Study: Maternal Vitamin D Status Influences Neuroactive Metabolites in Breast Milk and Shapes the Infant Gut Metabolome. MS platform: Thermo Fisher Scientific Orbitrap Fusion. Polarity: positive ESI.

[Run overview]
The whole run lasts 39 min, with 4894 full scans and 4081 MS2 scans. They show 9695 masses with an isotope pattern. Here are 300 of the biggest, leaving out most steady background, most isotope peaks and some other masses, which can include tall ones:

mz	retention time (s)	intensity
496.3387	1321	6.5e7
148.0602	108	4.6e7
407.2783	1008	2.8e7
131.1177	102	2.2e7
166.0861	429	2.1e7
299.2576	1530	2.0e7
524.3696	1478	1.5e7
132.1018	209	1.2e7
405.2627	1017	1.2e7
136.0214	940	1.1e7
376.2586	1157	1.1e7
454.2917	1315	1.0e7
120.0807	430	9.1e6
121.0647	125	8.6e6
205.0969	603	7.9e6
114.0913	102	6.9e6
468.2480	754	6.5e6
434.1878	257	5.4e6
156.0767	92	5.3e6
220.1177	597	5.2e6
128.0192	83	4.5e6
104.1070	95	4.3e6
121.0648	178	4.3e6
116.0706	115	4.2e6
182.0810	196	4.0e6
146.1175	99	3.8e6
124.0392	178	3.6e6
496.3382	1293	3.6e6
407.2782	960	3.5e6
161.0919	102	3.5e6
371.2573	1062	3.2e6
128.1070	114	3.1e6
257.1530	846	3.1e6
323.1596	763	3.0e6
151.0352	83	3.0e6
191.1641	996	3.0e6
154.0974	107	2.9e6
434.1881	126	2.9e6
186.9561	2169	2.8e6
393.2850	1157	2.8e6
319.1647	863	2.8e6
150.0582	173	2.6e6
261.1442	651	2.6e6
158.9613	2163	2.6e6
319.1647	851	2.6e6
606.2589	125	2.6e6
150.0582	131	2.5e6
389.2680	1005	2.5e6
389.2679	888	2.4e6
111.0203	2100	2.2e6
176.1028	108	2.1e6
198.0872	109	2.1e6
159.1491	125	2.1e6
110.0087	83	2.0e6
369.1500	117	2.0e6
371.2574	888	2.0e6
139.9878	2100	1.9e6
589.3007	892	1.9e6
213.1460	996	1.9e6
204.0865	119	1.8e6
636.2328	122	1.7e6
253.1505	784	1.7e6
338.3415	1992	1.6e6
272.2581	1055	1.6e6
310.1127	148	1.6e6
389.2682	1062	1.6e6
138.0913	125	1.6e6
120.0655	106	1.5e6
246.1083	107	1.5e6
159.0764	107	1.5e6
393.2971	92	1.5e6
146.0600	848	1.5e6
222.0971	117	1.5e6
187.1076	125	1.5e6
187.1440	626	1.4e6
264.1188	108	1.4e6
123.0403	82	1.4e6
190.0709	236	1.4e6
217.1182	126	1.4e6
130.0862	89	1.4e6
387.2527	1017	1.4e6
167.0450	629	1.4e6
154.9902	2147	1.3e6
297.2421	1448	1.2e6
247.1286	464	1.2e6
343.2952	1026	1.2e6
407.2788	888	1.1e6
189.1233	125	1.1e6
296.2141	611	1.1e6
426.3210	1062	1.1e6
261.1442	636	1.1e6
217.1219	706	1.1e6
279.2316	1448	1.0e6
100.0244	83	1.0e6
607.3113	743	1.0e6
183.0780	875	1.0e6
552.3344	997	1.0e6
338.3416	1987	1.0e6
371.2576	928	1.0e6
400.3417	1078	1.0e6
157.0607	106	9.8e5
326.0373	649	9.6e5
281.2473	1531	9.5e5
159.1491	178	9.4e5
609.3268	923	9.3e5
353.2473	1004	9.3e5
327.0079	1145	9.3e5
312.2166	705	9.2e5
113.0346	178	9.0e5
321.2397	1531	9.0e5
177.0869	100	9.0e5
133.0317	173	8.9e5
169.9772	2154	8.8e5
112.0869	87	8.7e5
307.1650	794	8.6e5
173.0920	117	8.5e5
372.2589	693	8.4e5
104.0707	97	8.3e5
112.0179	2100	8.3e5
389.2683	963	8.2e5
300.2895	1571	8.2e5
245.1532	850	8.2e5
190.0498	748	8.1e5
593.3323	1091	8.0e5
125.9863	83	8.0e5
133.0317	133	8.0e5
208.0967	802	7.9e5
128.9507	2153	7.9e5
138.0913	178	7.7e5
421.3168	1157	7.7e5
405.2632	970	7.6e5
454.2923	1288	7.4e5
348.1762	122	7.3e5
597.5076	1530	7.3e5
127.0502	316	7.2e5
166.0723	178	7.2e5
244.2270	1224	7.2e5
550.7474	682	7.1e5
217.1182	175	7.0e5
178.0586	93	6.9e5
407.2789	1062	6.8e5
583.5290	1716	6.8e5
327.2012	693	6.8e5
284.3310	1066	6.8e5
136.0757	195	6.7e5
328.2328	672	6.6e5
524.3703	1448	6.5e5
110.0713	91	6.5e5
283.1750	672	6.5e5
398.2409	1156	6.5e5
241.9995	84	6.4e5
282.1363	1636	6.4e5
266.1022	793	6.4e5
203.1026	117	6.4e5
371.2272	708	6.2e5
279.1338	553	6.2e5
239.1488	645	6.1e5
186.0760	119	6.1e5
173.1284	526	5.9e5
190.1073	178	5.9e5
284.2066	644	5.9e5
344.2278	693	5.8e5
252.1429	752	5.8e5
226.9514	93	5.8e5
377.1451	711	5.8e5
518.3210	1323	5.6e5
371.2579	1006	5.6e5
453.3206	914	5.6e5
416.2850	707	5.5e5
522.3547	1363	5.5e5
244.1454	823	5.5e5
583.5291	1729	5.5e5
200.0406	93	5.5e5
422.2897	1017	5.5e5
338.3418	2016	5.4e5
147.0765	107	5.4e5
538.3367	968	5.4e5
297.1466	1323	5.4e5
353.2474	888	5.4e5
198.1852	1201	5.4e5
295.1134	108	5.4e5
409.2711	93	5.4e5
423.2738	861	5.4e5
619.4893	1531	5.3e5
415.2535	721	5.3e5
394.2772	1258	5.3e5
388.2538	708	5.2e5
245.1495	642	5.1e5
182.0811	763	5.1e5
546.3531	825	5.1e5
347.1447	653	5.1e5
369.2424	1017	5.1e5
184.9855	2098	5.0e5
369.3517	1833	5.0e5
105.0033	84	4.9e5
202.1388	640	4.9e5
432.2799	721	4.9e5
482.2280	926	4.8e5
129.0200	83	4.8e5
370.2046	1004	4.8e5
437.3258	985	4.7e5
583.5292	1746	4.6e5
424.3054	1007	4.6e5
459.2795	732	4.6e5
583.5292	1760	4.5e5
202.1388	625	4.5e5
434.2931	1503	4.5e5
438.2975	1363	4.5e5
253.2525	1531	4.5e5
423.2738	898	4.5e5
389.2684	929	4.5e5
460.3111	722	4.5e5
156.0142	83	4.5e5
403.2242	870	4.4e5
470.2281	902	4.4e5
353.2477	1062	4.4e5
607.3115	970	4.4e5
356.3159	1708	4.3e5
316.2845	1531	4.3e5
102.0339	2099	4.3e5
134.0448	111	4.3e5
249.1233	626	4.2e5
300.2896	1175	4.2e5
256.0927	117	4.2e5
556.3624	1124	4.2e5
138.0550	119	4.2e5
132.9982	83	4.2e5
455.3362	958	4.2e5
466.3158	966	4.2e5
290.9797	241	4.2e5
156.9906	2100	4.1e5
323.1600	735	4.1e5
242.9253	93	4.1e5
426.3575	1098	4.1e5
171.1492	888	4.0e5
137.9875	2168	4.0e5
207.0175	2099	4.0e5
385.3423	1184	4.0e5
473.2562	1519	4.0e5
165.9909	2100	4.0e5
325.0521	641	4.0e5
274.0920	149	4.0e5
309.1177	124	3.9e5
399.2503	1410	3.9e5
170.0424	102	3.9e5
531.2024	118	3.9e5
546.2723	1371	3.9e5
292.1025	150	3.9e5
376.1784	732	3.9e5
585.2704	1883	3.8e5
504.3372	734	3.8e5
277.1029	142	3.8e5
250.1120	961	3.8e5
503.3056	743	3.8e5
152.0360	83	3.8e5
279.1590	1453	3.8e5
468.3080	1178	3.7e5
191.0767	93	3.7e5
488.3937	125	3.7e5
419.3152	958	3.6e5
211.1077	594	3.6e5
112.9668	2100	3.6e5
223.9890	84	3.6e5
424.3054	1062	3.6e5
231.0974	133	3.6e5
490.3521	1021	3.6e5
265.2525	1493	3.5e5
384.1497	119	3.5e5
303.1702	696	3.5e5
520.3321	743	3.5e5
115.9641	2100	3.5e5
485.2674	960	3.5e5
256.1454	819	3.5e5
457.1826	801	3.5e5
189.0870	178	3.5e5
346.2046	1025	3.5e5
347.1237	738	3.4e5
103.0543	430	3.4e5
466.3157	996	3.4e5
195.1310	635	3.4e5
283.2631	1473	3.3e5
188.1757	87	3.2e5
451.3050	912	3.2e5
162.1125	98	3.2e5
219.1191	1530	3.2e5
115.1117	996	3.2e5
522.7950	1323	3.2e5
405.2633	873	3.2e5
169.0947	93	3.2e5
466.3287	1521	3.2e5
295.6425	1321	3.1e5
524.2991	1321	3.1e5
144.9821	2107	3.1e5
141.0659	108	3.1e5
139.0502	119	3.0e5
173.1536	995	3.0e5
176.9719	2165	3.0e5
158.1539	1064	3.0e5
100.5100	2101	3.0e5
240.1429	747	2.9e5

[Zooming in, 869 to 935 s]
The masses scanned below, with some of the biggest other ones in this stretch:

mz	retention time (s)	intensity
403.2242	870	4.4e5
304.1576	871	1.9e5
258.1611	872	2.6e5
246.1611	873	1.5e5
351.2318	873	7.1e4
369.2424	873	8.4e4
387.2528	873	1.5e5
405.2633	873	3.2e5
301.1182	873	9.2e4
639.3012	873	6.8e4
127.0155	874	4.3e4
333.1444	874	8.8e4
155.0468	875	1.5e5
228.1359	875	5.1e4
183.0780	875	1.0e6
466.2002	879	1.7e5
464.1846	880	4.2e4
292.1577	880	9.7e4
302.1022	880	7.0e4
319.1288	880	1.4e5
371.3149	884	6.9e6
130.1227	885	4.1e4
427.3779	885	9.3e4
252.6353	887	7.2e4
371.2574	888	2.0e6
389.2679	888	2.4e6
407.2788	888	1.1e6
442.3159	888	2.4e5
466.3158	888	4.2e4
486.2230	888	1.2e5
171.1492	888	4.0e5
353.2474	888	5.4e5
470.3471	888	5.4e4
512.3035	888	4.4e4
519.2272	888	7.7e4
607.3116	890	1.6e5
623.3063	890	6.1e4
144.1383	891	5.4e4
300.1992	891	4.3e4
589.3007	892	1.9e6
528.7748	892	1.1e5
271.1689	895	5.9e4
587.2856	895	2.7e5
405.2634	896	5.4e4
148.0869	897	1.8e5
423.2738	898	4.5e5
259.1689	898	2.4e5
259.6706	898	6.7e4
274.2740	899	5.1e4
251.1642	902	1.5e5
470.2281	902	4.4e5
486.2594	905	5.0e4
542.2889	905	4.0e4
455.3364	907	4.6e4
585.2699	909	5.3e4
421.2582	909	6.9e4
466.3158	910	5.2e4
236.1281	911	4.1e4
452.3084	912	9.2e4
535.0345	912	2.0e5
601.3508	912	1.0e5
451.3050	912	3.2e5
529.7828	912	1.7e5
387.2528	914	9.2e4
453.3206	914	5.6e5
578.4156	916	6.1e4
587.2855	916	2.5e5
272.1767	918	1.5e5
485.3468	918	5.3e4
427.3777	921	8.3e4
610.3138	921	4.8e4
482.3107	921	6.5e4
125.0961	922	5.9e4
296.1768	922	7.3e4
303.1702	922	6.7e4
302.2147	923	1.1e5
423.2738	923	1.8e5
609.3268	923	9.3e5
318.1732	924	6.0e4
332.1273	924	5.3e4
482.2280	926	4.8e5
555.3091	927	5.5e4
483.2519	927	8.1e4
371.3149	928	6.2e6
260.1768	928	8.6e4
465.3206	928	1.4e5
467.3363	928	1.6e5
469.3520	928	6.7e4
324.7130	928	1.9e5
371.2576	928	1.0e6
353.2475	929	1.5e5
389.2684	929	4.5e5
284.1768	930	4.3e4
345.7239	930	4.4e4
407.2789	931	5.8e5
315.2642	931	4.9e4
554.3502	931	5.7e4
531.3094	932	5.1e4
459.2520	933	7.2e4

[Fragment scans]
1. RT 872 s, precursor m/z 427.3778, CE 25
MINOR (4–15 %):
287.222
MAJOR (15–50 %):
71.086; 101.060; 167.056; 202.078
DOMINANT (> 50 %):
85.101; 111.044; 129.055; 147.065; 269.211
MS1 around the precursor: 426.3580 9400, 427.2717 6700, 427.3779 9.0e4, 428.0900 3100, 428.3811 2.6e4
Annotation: Likely formula C26H50O4 ([M+H]+, ion C26H51O4+). Confidence 0.99. Class: Fatty Acyls.
Candidates for C26H50O4 [M+H]+, with the chance of each: bis(8-methylnonyl) hexanedioate, CC(C)CCCCCCCOC(=O)CCCCC(=O)OCCCCCCCC(C)C: 0.21; didecyl hexanedioate, CCCCCCCCCCOC(=O)CCCCC(=O)OCCCCCCCCCC: 0.05; CC(C)CCCC(C)CCOC(=O)CCCCC(=O)OCCC(C)CCCC(C)C (in silico): 0.04; bis(5-methyl-2-propan-2-ylhexyl) hexanedioate, CC(C)CCC(COC(=O)CCCCC(=O)OCC(CCC(C)C)C(C)C)C(C)C: 0.04; bis(2-ethyloctyl) hexanedioate, CCCCCCC(CC)COC(=O)CCCCC(=O)OCC(CC)CCCCCC: 0.04; none of these: 0.62

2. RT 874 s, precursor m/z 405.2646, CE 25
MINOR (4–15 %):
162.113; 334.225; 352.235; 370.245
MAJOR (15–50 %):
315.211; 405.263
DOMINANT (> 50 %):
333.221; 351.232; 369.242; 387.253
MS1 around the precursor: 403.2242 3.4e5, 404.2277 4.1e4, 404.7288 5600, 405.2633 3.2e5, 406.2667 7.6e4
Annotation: Assigned ions: 387.253 C24H35O4+, 369.242 C24H33O3+, 351.232 C24H31O2+. Likely formula C24H36O5 ([M+H]+, ion C24H37O5+). Confidence 0.81. Class: Steroids and steroid derivatives.
Candidates for C24H36O5 [M+H]+, with the chance of each: 12alpha-hydroxy-3,7-diketocholanic acid, CC(CCC(=O)O)C1CCC2C3C(=O)CC4CC(=O)CCC4(C)C3CC(O)C12C: 0.15; 3alpha,12alpha-Dihydroxy-6-oxo-5beta-chol-7-en-24-oic Acid, CC(CCC(=O)O)C1CCC2C3=CC(=O)C4CC(O)CCC4(C)C3CC(O)C21C: 0.09; 6,7-diketolithocholic acid, CC(CCC(=O)O)C1CCC2C3C(=O)C(=O)C4CC(O)CCC4(C)C3CCC12C: 0.04; 3alpha-Hydroxy-1,7-dioxo-5beta-cholan-24-oic Acid, CC(CCC(=O)O)C1CCC2C3C(=O)CC4CC(O)CC(=O)C4(C)C3CCC12C: 0.04; 2beta,3beta-Dihydroxy-6-oxo-5alpha-chol-7-en-24-oic acid, CC(CCC(=O)O)C1CCC2C3=CC(=O)C4CC(O)C(O)CC4(C)C3CCC21C: 0.03; none of these: 0.65

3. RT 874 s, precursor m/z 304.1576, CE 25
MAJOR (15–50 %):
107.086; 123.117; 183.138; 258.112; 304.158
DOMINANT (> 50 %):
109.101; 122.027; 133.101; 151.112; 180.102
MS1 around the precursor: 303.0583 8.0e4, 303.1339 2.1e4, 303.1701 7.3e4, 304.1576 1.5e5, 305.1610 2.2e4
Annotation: Assigned ions: 183.138 C11H19O2+, 180.102 C10H14NO2+, 151.112 C10H15O+, 133.101 C10H13+, 122.027 C3H8NO2S+, 109.101 C8H13+. Likely formula C14H25NO4S ([M+H]+, ion C14H26NO4S+). Confidence 0.94. Class: Carboxylic acids and derivatives.

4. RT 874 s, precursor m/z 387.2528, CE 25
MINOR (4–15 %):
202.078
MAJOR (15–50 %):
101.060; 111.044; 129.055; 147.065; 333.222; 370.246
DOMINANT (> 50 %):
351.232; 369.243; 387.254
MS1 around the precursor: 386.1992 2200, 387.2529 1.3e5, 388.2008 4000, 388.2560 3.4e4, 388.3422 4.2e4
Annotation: Comes out with scan 2, and together they fit one molecule, C24H36O5, as [M+H]+ there and [M+H-H2O]+ here. That would make the ion C24H35O4+.

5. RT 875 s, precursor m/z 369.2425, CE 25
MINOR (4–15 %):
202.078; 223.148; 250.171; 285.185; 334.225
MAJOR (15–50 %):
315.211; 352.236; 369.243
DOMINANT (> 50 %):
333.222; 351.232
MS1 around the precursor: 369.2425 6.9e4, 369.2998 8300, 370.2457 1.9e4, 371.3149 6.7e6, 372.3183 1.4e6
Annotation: Elutes with scan 2, and the two masses fit one molecule, C24H36O5, as [M+H]+ there and [M+H-2H2O]+ here. So this ion is probably C24H33O3+.

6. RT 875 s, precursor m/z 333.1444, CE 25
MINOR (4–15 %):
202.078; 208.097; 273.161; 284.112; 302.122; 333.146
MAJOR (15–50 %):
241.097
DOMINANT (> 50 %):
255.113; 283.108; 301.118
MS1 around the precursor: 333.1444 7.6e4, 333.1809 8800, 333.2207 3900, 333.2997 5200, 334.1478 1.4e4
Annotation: Likely formula C17H20N2O5 ([M+H]+, ion C17H21N2O5+). Confidence 0.96.

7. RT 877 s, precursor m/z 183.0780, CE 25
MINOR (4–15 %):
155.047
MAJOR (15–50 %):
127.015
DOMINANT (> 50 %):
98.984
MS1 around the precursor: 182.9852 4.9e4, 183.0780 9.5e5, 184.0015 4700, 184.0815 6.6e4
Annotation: Fragment formulas: 155.047 C4H12O4P+, 127.015 C2H8O4P+, 98.984 H4O4P+. C6H15O4P, seen as [M+H]+; assigned to Triethyl phosphate, CCOP(=O)(OCC)OCC. Confidence 0.98.
Candidates for C6H15O4P [M+H]+, with the chance of each: Triethyl phosphate, CCOP(=O)(OCC)OCC: 0.98; none of these: 0.02

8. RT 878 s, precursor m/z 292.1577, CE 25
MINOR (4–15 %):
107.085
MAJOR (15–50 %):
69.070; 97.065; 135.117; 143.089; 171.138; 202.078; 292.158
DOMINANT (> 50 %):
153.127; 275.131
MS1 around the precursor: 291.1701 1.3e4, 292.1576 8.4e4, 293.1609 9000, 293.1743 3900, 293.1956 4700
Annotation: Assigned ions: 275.131 C13H23O4S+, 171.138 C10H19O2+, 153.127 C10H17O+, 135.117 C10H15+. Ion formula C13H26NO4S+; adduct and structure open. Confidence 0.99.

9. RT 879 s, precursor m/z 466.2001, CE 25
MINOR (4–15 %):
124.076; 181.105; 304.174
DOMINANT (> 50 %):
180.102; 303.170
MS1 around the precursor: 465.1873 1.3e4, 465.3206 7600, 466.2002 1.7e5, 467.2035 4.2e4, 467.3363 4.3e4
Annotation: Candidate ion formulas, none certain: C22H32N3O6S+, score 0.72. If right, neutral C22H31N3O6S, [M+H]+. Under C22H32N3O6S+: fragments: 303.170 C17H23N2O3+, 180.102 C10H14NO2+, 124.076 C7H10NO+. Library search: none.

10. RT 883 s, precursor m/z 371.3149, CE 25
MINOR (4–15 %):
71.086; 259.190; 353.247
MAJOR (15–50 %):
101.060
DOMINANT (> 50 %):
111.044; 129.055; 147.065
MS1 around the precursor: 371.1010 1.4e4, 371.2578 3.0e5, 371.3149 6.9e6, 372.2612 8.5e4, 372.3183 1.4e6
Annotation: Assigned ions: 147.065 C6H11O4+, 129.055 C6H9O3+. [M+H]+ of Di(2-ethylhexyl) adipate (C22H42O4); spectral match. CCCCC(CC)COC(=O)CCCCC(=O)OCC(CC)CCCC

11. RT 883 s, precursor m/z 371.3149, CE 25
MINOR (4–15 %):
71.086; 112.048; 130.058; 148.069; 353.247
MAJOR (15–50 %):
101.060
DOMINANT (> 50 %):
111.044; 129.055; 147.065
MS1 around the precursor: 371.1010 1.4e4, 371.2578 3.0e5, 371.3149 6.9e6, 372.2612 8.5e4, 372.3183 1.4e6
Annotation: Assigned product ions: 147.065 C6H11O4+, 129.055 C6H9O3+. Tentative: Di(2-ethylhexyl) adipate (C22H42O4, [M+H]+), CCCCC(CC)COC(=O)CCCCC(=O)OCC(CC)CCCC, or a close isomer.

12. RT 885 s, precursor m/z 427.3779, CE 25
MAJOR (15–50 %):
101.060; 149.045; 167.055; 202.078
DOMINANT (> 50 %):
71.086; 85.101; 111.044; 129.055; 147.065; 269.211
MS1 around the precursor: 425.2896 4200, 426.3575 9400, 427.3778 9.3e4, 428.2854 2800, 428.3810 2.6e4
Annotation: Assigned ions: 129.055 C6H9O3+, 111.044 C6H7O2+. Likely formula C26H50O4 ([M+H]+, ion C26H51O4+). Confidence 0.99.
Candidates for C26H50O4 [M+H]+, with the chance of each: bis(8-methylnonyl) hexanedioate, CC(C)CCCCCCCOC(=O)CCCCC(=O)OCCCCCCCC(C)C: 0.21; didecyl hexanedioate, CCCCCCCCCCOC(=O)CCCCC(=O)OCCCCCCCCCC: 0.05; CC(C)CCCC(C)CCOC(=O)CCCCC(=O)OCCC(C)CCCC(C)C (in silico): 0.04; bis(5-methyl-2-propan-2-ylhexyl) hexanedioate, CC(C)CCC(COC(=O)CCCCC(=O)OCC(CCC(C)C)C(C)C)C(C)C: 0.04; bis(2-ethyloctyl) hexanedioate, CCCCCCC(CC)COC(=O)CCCCC(=O)OCC(CC)CCCCCC: 0.04; none of these: 0.62

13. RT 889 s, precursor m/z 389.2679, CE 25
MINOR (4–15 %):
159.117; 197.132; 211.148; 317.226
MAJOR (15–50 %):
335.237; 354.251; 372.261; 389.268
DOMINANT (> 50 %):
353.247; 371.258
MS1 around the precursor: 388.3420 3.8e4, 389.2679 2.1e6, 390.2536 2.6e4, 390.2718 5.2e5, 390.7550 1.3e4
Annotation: Peaks explained: 371.258 C24H35O3+, 353.247 C24H33O2+. Ion formula C24H37O4+; adduct and structure open. Confidence 1.00. Class: Steroids and steroid derivatives.

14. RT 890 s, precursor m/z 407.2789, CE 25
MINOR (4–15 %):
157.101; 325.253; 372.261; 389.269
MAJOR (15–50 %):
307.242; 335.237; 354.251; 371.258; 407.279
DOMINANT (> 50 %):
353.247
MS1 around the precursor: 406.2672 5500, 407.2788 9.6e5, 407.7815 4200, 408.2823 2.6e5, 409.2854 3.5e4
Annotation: Precursor loses H2O to 389.269, 2 H2O to 371.258, 3 H2O to 353.247. Peaks explained: 371.258 C24H35O3+, 353.247 C24H33O2+, 335.237 C24H31O+, 307.242 C23H31+. Likely 3-alpha-7-beta-12-keto, CC(CCC(=O)O)C1CCC2C3C(O)CC4CC(O)CCC4(C)C3CC(=O)C12C or a close isomer (C24H38O5, [M+H]+). Confidence 0.85. Class: Steroids and steroid derivatives.
Candidates for C24H38O5 [M+H]+, with the chance of each: 3-alpha-7-beta-12-keto, CC(CCC(=O)O)C1CCC2C3C(O)CC4CC(O)CCC4(C)C3CC(=O)C12C: 0.28; 3alpha,12beta-Dihydroxy-11-oxo-5beta-cholan-24-oic Acid, CC(CCC(=O)O)C1CCC2C3CCC4CC(O)CCC4(C)C3C(=O)C(O)C12C: 0.05; CC(CCC(=O)O)C1CC(=O)C2C3CCC4CC(O)CCC4(C)C3CC(O)C12C: 0.04; none of these: 0.63

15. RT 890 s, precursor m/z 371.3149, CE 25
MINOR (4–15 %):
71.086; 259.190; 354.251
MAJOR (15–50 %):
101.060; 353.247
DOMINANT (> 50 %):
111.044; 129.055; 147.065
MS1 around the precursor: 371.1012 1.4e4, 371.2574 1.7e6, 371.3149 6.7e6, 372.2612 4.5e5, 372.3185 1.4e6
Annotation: Fragment formulas: 259.190 C14H27O4+, 147.065 C6H11O4+, 129.055 C6H9O3+, 111.044 C6H7O2+, 101.060 C5H9O2+, 71.086 C5H11+. Tentative: Di(2-ethylhexyl) adipate (C22H42O4, [M+H]+), CCCCC(CC)COC(=O)CCCCC(=O)OCC(CC)CCCC, or a close isomer.

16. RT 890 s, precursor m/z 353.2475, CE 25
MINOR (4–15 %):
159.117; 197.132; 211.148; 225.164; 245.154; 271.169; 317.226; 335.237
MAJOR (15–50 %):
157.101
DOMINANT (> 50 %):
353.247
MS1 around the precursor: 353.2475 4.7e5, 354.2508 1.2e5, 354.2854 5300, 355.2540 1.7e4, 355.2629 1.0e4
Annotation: Comes out with scan 14, which has this ion among its fragments, so it may be a piece formed before the scan. From this scan alone: Assigned product ions: 335.237 C24H31O+, 157.101 C12H13+. Ion formula C24H33O2+; adduct and structure open. Confidence 0.99. Class: Steroids and steroid derivatives. Possibly formed in the source.

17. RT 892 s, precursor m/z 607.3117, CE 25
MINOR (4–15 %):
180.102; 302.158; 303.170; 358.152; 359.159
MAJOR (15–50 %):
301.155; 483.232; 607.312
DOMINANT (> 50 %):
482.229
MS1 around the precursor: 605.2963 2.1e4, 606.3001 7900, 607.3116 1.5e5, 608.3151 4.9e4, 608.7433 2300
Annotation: Ion formula probably C33H43N4O7+. Another ion of the same compound would help confirm this. Confidence 0.75.

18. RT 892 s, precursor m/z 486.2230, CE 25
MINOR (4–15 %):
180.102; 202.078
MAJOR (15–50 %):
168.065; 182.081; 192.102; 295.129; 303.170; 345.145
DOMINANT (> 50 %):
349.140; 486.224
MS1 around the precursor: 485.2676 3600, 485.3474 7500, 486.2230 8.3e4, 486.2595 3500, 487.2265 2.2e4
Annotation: Peaks explained: 349.140 C17H21N2O6+, 345.145 C18H21N2O5+, 303.170 C17H23N2O3+, 295.129 C14H19N2O5+, 192.102 C11H14NO2+, 168.065 C8H10NO3+. Likely formula C25H31N3O7 ([M+H]+, ion C25H32N3O7+). Confidence 0.75.

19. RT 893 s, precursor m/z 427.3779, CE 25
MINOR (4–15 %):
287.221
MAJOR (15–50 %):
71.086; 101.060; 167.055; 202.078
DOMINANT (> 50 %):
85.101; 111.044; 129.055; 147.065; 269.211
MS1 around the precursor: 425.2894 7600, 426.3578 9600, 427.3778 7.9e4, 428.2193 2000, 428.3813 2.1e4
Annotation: Peaks explained: 147.065 C6H11O4+, 129.055 C6H9O3+, 111.044 C6H7O2+. Likely formula C26H50O4 ([M+H]+, ion C26H51O4+). Confidence 0.99. Class: Fatty Acyls.
Candidates for C26H50O4 [M+H]+, with the chance of each: bis(8-methylnonyl) hexanedioate, CC(C)CCCCCCCOC(=O)CCCCC(=O)OCCCCCCCC(C)C: 0.21; didecyl hexanedioate, CCCCCCCCCCOC(=O)CCCCC(=O)OCCCCCCCCCC: 0.05; CC(C)CCCC(C)CCOC(=O)CCCCC(=O)OCCC(C)CCCC(C)C (in silico): 0.04; bis(5-methyl-2-propan-2-ylhexyl) hexanedioate, CC(C)CCC(COC(=O)CCCCC(=O)OCC(CCC(C)C)C(C)C)C(C)C: 0.04; bis(2-ethyloctyl) hexanedioate, CCCCCCC(CC)COC(=O)CCCCC(=O)OCC(CC)CCCCCC: 0.04; none of these: 0.62

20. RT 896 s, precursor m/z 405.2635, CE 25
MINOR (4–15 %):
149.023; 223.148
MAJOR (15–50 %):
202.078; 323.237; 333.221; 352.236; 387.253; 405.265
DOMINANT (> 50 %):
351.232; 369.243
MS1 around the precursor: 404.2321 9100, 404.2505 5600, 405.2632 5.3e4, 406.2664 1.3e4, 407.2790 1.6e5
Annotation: Losses: H2O (water) to 387.253, H4O2 (two waters) to 369.243. C24H36O5, [M+H]+: 3a-7,12-diketo-cholanic-acid or an isomer (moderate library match). CC(CCC(=O)O)C1CCC2C3C(=O)CC4CC(O)CCC4(C)C3CC(=O)C12C The spectrum does not separate it from CC(CCC(=O)O)C1CCC2C3C(=O)C(=O)C4CC(O)CCC4(C)C3CCC12C.

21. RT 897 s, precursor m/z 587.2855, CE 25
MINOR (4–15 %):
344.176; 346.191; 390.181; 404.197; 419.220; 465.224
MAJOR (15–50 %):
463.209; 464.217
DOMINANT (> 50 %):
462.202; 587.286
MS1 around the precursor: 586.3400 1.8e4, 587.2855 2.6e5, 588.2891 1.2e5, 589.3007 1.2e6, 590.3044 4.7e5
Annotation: Assigned product ions: 464.217 C26H30N3O5+, 462.202 C26H28N3O5+, 390.181 C23H24N3O3+, 346.191 C22H24N3O+. Likely formula C33H38N4O6 ([M+H]+, ion C33H39N4O6+). Confidence 0.95.

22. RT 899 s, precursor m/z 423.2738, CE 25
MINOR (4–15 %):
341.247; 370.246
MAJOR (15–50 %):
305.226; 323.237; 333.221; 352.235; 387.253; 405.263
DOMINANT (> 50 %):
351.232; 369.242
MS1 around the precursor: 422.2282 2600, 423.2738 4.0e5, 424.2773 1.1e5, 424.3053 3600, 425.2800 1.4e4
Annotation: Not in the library, but it fragments like 3alpha,6beta,7beta,12alpha-Tetrahydroxy-5beta-cholan-24-oic Acid (CC(CCC(=O)O)C1CCC2C3C(O)C(O)C4CC(O)CCC4(C)C3CC(O)C12C) offset by -2.0157 = -H2. 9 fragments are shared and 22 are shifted. So [M+H]+ of C24H38O6. Suggests two fewer hydrogens (one more ring or double bond). The formula is firmer than the structure.

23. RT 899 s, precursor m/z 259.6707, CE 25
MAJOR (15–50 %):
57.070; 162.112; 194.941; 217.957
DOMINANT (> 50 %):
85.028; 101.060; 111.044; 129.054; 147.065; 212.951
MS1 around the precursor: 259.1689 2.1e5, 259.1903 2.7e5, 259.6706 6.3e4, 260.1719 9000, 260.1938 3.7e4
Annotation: Small ions: 57.070 C4H9+. Formula: undetermined. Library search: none. The spectrum may be mixed.

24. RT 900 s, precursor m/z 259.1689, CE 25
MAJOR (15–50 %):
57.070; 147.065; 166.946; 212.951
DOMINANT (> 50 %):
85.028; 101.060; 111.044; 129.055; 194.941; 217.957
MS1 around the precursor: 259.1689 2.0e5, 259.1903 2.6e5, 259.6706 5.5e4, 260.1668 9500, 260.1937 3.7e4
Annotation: Likely multiply charged ion. Another ion of the same compound would help confirm this. Confidence 0.90. The spectrum may be mixed.

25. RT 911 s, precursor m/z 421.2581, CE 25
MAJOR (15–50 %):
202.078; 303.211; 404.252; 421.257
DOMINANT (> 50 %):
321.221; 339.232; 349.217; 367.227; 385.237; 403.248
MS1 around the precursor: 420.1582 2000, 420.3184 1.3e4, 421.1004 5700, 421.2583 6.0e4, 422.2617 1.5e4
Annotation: Fragments: 403.248 C24H35O5+, 339.232 C23H31O2+, 321.221 C23H29O+. Ion formula C24H37O6+; adduct and structure open. Confidence 1.00. Class: Steroids and steroid derivatives.

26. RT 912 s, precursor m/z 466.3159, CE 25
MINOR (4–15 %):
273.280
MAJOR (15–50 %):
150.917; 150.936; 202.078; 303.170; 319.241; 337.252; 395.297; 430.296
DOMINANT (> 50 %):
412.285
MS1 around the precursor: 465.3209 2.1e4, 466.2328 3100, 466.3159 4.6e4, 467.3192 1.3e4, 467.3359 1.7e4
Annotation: Precursor loses 3 H2O to 412.285. Fragments: 430.296 C26H40NO4+, 412.285 C26H38NO3+. [M+H]+ of C26H43NO6; a weak lead is glycocholic acid, CC(CCC(=O)NCC(=O)O)C1CCC2C3C(O)CC4CC(O)CCC4(C)C3CC(O)C12C or something close to it. Confidence 0.56. Class: Steroids and steroid derivatives.
Candidates for C26H43NO6 [M+H]+, with the chance of each: glycocholic acid, CC(CCC(=O)NCC(=O)O)C1CCC2C3C(O)CC4CC(O)CCC4(C)C3CC(O)C12C: 0.13; CC(CCC(=O)NCC(=O)O)C1CCC2C3(O)CCC4CC(O)CCC4(C)C3CC(O)C12C: 0.11; glycohyocholic acid, CC(CCC(=O)NCC(=O)O)C1CCC2C3C(O)C(O)C4CC(O)CCC4(C)C3CCC12C: 0.06; CC(CCC(=O)NCC(=O)O)C1CCC2C3CC(O)C4(O)CC(O)CCC4(C)C3CCC12C: 0.04; none of these: 0.66

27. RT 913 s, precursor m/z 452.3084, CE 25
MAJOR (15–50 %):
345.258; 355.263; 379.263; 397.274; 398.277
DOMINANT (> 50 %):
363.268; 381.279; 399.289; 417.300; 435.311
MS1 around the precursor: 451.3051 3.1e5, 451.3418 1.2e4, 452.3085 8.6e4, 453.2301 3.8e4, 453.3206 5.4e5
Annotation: Precursor loses 3 H2O to 398.277. Ion formula C26H43O6+; adduct and structure open. The selected precursor is its M+1 isotope peak.

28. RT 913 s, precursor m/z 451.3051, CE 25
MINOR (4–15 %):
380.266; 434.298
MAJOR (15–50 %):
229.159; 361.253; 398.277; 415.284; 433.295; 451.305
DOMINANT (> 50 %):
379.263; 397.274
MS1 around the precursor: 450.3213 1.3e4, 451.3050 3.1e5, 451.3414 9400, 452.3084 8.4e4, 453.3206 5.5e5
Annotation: Fragments: 433.295 C26H41O5+, 415.284 C26H39O4+, 397.274 C26H37O3+, 379.263 C26H35O2+, 361.253 C26H33O+, 229.159 C16H21O+. Ion formula C26H43O6+; adduct and structure open. Confidence 0.97.

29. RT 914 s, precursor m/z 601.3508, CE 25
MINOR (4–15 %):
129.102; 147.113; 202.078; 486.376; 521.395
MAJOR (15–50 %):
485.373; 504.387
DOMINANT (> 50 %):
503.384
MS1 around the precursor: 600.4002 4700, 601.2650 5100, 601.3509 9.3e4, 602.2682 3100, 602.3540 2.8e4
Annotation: Fragments: 521.395 C30H53N2O5+, 503.384 C30H51N2O4+. Likely formula C30H52N2O8S ([M+H]+, ion C30H53N2O8S+). Confidence 0.97. Class: Steroids and steroid derivatives.

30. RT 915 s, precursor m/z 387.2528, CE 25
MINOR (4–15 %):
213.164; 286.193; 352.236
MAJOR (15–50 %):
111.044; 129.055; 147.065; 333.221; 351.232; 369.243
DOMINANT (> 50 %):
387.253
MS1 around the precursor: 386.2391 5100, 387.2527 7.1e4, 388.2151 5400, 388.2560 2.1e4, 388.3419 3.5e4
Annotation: Ion formula C24H35O4+; adduct and structure open. Confidence 0.96. Class: Steroids and steroid derivatives.
Candidates, with the chance of each: 12alpha-hydroxy-3-oxochola-4,6-dien-24-oate, CC(CCC(=O)O)C1CCC2C3C=CC4=CC(=O)CCC4(C)C3CC(O)C12C as [M+H]+: 0.20; 3alpha,12alpha-Dihydroxy-6-oxo-5beta-chol-7-en-24-oic Acid, CC(CCC(=O)O)C1CCC2C3=CC(=O)C4CC(O)CCC4(C)C3CC(O)C21C as [M+H-H2O]+: 0.05; none of these: 0.75

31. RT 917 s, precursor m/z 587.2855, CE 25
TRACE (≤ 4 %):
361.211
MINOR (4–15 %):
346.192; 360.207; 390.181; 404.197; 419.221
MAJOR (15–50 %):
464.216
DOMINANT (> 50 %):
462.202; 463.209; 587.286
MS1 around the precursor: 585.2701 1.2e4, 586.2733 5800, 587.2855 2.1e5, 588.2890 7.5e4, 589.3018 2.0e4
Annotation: Likely formula C33H38N4O6 ([M+H]+, ion C33H39N4O6+). Confidence 0.91. Class: Tetrapyrroles and derivatives.
Candidates for C33H38N4O6 [M+H]+, with the chance of each: C=CC1=C(C)C(=O)NC1=CC1=NC(=Cc2[nH]c(CC3NC(=O)C(CC)=C3C)c(C)c2CCC(=O)O)C(CCC(=O)O)=C1C (in silico): 0.12; none of these: 0.88

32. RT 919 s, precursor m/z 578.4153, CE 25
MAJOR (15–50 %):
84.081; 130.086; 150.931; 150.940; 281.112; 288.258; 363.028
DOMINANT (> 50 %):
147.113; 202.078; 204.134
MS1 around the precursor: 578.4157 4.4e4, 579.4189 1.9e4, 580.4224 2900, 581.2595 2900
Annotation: Assigned ions: 204.134 C8H18N3O3+, 147.113 C6H15N2O2+, 130.086 C6H12NO2+, 84.081 C5H10N+. Ion formula probably C32H56N3O6+. Confidence 0.56.
Candidates for C32H55N3O6 [M+H]+, with the chance of each: CC(CCC(=O)NCC(=O)NC(CCCCN)C(=O)O)C1CCC2C3CCC4CC(O)CCC4(C)C3CC(O)C12C: 0.33; none of these: 0.67

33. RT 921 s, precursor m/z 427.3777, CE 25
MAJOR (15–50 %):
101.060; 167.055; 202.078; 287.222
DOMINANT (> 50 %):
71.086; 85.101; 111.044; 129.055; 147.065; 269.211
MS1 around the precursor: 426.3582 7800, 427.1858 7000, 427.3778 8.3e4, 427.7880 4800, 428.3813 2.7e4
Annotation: Assigned product ions: 269.211 C16H29O3+, 147.065 C6H11O4+, 129.055 C6H9O3+, 111.044 C6H7O2+. Likely formula C26H50O4 ([M+H]+, ion C26H51O4+). Confidence 0.98. Class: Fatty Acyls.
Candidates for C26H50O4 [M+H]+, with the chance of each: bis(8-methylnonyl) hexanedioate, CC(C)CCCCCCCOC(=O)CCCCC(=O)OCCCCCCCC(C)C: 0.21; didecyl hexanedioate, CCCCCCCCCCOC(=O)CCCCC(=O)OCCCCCCCCCC: 0.05; CC(C)CCCC(C)CCOC(=O)CCCCC(=O)OCCC(C)CCCC(C)C (in silico): 0.04; bis(5-methyl-2-propan-2-ylhexyl) hexanedioate, CC(C)CCC(COC(=O)CCCCC(=O)OCC(CCC(C)C)C(C)C)C(C)C: 0.04; bis(2-ethyloctyl) hexanedioate, CCCCCCC(CC)COC(=O)CCCCC(=O)OCC(CC)CCCCCC: 0.04; none of these: 0.62

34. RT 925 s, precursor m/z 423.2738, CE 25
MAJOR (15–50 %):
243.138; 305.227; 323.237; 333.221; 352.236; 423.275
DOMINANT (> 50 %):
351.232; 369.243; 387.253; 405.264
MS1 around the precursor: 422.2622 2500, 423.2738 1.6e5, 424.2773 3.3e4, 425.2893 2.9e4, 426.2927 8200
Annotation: Assigned ions: 369.243 C24H33O3+, 351.232 C24H31O2+. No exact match. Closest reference: a known compound, CC(CCC(=O)O)C1CCC2C3C(=O)C(=O)C4CC(O)CCC4(C)C3CCC12C ([M+H]+ 405.2636), shifted by +18.0106 (+H2O). (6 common, 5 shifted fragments) Ion formula C24H39O6+. Treat the relationship as a lead only.

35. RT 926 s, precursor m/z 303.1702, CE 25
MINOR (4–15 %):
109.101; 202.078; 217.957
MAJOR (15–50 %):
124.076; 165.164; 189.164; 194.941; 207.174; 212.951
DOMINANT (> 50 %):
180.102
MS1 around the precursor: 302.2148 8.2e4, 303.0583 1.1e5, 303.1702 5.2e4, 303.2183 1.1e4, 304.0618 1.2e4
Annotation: Ion formula probably C17H23N2O3+. The call may need more than this one scan. Confidence 0.79. The spectrum may be mixed.
Candidates for C17H22N2O3 [M+H]+, with the chance of each: CCC1=C(C)C(=O)NC1=Cc1[nH]c(C)c(CCC(=O)O)c1C: 0.11; C=CC1=C(C)C(Cc2[nH]cc(CCC(=O)OC)c2C)NC1=O: 0.04; none of these: 0.85

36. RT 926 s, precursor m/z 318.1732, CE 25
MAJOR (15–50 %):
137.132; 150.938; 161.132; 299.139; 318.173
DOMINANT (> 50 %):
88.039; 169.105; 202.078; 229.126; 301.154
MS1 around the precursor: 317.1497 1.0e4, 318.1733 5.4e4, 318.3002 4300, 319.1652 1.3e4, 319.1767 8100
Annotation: Small ions: 161.132 C12H17+, 137.132 C10H17+, 88.039 C3H6NO2+. Formula: undetermined. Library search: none.

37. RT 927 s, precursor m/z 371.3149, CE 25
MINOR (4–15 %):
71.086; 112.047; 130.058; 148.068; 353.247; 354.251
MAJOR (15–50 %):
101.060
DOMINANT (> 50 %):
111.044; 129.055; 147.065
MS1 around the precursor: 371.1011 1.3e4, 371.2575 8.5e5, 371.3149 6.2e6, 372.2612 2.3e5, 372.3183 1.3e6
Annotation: Assigned ions: 147.065 C6H11O4+, 129.055 C6H9O3+. [M+H]+ of C22H42O4. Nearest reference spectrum Di(2-ethylhexyl) adipate, CCCCC(CC)COC(=O)CCCCC(=O)OCC(CC)CCCC; the fit is partial, so an isomer is as likely. Class: Fatty Acyls.

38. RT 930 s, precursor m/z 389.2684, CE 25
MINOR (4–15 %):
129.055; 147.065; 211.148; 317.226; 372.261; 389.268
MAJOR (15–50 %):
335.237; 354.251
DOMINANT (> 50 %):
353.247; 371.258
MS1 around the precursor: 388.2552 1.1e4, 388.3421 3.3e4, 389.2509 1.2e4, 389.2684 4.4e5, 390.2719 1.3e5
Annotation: Fragments: 371.258 C24H35O3+, 353.247 C24H33O2+, 335.237 C24H31O+. Ion formula C24H37O4+; adduct and structure open. Confidence 1.00. Class: Steroids and steroid derivatives.

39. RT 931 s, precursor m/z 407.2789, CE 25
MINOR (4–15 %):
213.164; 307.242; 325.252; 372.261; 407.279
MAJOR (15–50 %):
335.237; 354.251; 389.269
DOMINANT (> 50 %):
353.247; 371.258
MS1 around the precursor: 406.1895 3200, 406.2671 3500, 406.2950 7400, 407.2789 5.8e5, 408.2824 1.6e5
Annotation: Fragments: 371.258 C24H35O3+, 353.247 C24H33O2+. Ion formula C24H39O5+; adduct and structure open. Confidence 1.00. Class: Steroids and steroid derivatives.

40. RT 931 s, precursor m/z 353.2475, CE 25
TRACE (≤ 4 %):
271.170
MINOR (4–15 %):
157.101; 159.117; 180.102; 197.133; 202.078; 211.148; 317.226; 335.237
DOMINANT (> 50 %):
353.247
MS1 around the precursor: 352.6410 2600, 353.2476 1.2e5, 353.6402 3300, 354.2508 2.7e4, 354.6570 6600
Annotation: Elutes with scan 38, and together they fit one molecule, C24H36O4, as [M+H]+ there and [M+H-2H2O]+ here. The ion is then C24H33O2+.

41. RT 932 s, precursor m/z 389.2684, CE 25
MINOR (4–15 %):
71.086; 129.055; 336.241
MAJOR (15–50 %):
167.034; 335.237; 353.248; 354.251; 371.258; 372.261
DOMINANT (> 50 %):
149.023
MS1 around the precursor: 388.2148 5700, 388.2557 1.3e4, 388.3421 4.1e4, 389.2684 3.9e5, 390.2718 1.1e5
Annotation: Elutes with scan 39, whose fragments include this mass, so it may be a piece formed before the scan. From this scan alone: Assigned product ions: 371.258 C24H35O3+, 353.248 C24H33O2+, 149.023 C8H5O3+. Ion formula C24H37O4+; adduct and structure open. Confidence 1.00.

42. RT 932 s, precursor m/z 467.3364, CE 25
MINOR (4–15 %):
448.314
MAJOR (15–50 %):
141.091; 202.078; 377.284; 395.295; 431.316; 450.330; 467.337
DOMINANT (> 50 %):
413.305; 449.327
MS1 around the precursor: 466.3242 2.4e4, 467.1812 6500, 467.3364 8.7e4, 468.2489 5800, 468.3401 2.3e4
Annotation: Precursor loses H2O to 449.327, 2 H2O to 431.316, 3 H2O to 413.305. Peaks explained: 449.327 C27H45O5+, 413.305 C27H41O3+. Ion formula probably C27H47O6+. Confidence 0.90.

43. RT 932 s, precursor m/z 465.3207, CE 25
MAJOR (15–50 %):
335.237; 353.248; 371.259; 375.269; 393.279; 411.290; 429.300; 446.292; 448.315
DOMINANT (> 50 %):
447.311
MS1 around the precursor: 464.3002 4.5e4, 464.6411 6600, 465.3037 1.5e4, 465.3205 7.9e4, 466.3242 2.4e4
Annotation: Fragment formulas: 447.311 C27H43O5+, 429.300 C27H41O4+, 411.290 C27H39O3+, 393.279 C27H37O2+, 353.248 C24H33O2+, 335.237 C24H31O+. Ion formula probably C27H45O6+. Confidence 0.80.

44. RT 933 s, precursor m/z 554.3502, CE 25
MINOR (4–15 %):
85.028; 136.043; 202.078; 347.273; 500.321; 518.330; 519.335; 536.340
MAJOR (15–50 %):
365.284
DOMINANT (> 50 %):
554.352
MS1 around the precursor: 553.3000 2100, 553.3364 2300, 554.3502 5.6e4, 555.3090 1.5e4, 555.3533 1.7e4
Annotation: Precursor loses H2O to 536.340, 2 H2O to 518.330. Small ions: 85.028 C4H5O2+. Formula: undetermined. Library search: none.

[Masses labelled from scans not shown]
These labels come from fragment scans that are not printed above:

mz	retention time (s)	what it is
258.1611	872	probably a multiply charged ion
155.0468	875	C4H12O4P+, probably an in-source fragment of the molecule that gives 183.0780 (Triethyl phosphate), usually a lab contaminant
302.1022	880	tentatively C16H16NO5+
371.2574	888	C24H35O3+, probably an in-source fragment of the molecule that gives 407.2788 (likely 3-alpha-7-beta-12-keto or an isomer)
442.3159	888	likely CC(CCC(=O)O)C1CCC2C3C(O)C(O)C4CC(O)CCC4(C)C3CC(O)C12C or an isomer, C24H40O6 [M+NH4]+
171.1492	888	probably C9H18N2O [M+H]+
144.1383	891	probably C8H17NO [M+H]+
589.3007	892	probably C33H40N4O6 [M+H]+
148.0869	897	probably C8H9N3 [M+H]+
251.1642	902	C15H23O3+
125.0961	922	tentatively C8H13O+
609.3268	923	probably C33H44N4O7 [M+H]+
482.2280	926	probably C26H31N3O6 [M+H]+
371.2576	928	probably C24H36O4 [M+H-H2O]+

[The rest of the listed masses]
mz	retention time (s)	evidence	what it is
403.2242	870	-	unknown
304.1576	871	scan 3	probably C14H25NO4S [M+H]+
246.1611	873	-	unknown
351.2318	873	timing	probably an in-source fragment of the molecule that gives 405.2633 (C24H36O5)
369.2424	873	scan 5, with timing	probably [M+H-2H2O]+ of the molecule that gives 405.2633 (C24H36O5)
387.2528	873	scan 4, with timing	probably [M+H-H2O]+ of the molecule that gives 405.2633 (C24H36O5)
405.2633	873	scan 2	probably C24H36O5 [M+H]+
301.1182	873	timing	probably an in-source fragment of the molecule that gives 333.1444 (C17H20N2O5)
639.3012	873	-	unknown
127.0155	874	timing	probably an in-source fragment of the molecule that gives 183.0780 (Triethyl phosphate), usually a lab contaminant
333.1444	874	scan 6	probably C17H20N2O5 [M+H]+
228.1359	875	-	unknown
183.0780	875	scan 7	Triethyl phosphate, C6H15O4P [M+H]+, usually a lab contaminant
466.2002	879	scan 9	unknown
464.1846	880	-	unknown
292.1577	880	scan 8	C13H26NO4S+
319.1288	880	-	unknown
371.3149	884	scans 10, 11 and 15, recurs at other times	putatively Di(2-ethylhexyl) adipate, C22H42O4 [M+H]+, usually a lab contaminant (perhaps background, or a peak's tail)
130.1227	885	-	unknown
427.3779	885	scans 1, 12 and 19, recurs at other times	probably C26H50O4 [M+H]+ (perhaps background, or a peak's tail)
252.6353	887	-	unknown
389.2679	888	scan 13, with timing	probably [M+H-H2O]+ of the molecule that gives 407.2788 (likely 3-alpha-7-beta-12-keto or an isomer)
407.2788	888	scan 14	likely 3-alpha-7-beta-12-keto or an isomer, C24H38O5 [M+H]+
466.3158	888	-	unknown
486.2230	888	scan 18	probably C25H31N3O7 [M+H]+
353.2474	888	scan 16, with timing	C24H33O2+, probably an in-source fragment of the molecule that gives 407.2788 (likely 3-alpha-7-beta-12-keto or an isomer)
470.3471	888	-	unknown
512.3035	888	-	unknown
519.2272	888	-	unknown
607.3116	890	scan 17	tentatively C33H43N4O7+
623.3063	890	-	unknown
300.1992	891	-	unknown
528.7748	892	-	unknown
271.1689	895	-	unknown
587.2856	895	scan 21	probably C33H38N4O6 [M+H]+
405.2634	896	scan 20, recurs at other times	tentatively 3a-7,12-diketo-cholanic-acid or an isomer, C24H36O5 [M+H]+ (perhaps background, or a peak's tail)
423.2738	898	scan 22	probably C24H38O6 [M+H]+
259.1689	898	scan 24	probably a multiply charged ion
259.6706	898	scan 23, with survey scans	probably an isotope peak of 259.1689
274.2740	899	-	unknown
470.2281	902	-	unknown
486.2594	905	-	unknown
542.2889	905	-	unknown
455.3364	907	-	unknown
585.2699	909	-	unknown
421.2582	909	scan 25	C24H37O6+
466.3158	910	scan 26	tentatively glycocholic acid or an isomer, C26H43NO6 [M+H]+
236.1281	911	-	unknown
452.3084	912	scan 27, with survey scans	probably an isotope peak of 451.3050
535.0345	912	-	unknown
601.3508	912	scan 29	probably C30H52N2O8S [M+H]+
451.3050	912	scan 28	C26H43O6+
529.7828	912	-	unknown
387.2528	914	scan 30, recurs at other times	C24H35O4+ (perhaps background, or a peak's tail)
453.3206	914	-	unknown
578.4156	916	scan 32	tentatively C32H56N3O6+
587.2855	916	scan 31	probably C33H38N4O6 [M+H]+
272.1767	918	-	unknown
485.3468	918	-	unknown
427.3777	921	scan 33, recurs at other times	probably C26H50O4 [M+H]+ (perhaps background, or a peak's tail)
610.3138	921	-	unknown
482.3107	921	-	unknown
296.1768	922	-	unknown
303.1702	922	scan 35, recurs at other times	tentatively C17H23N2O3+ (the spectrum may be mixed) (perhaps background, or a peak's tail)
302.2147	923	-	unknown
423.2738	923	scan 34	C24H39O6+
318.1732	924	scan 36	unknown
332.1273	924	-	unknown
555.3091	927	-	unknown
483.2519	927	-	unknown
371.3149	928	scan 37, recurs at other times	tentatively Di(2-ethylhexyl) adipate or an isomer, C22H42O4 [M+H]+, usually a lab contaminant (perhaps background, or a peak's tail)
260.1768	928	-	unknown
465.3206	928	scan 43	tentatively C27H45O6+
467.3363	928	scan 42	tentatively C27H47O6+
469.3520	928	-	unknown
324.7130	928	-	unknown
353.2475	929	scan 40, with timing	C24H33O2+, probably an in-source fragment of the molecule that gives 465.3206 (tentatively C27H45O6+)
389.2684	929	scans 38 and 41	C24H37O4+
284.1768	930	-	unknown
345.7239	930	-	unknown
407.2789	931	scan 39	C24H39O5+
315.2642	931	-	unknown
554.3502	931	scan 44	unknown
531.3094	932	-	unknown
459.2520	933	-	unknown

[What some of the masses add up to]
- At 873 s, 4 masses probably come from one molecule, C24H36O5: 405.2633 [M+H]+, 387.2528 [M+H-H2O]+, 369.2424 [M+H-2H2O]+ and 351.2318 fragment.
- At 874 s, 2 masses probably come from one molecule, C17H20N2O5: 333.1444 [M+H]+ and 301.1182 fragment.
- At 875 s, 3 masses probably come from one molecule, Triethyl phosphate (C6H15O4P), usually a lab contaminant: 183.0780 [M+H]+, 127.0155 fragment and 155.0468 fragment.
- At 888 s, 4 masses probably come from one molecule, likely 3-alpha-7-beta-12-keto or an isomer (C24H38O5): 407.2788 [M+H]+, 389.2679 [M+H-H2O]+, 353.2474 fragment and 371.2574 fragment.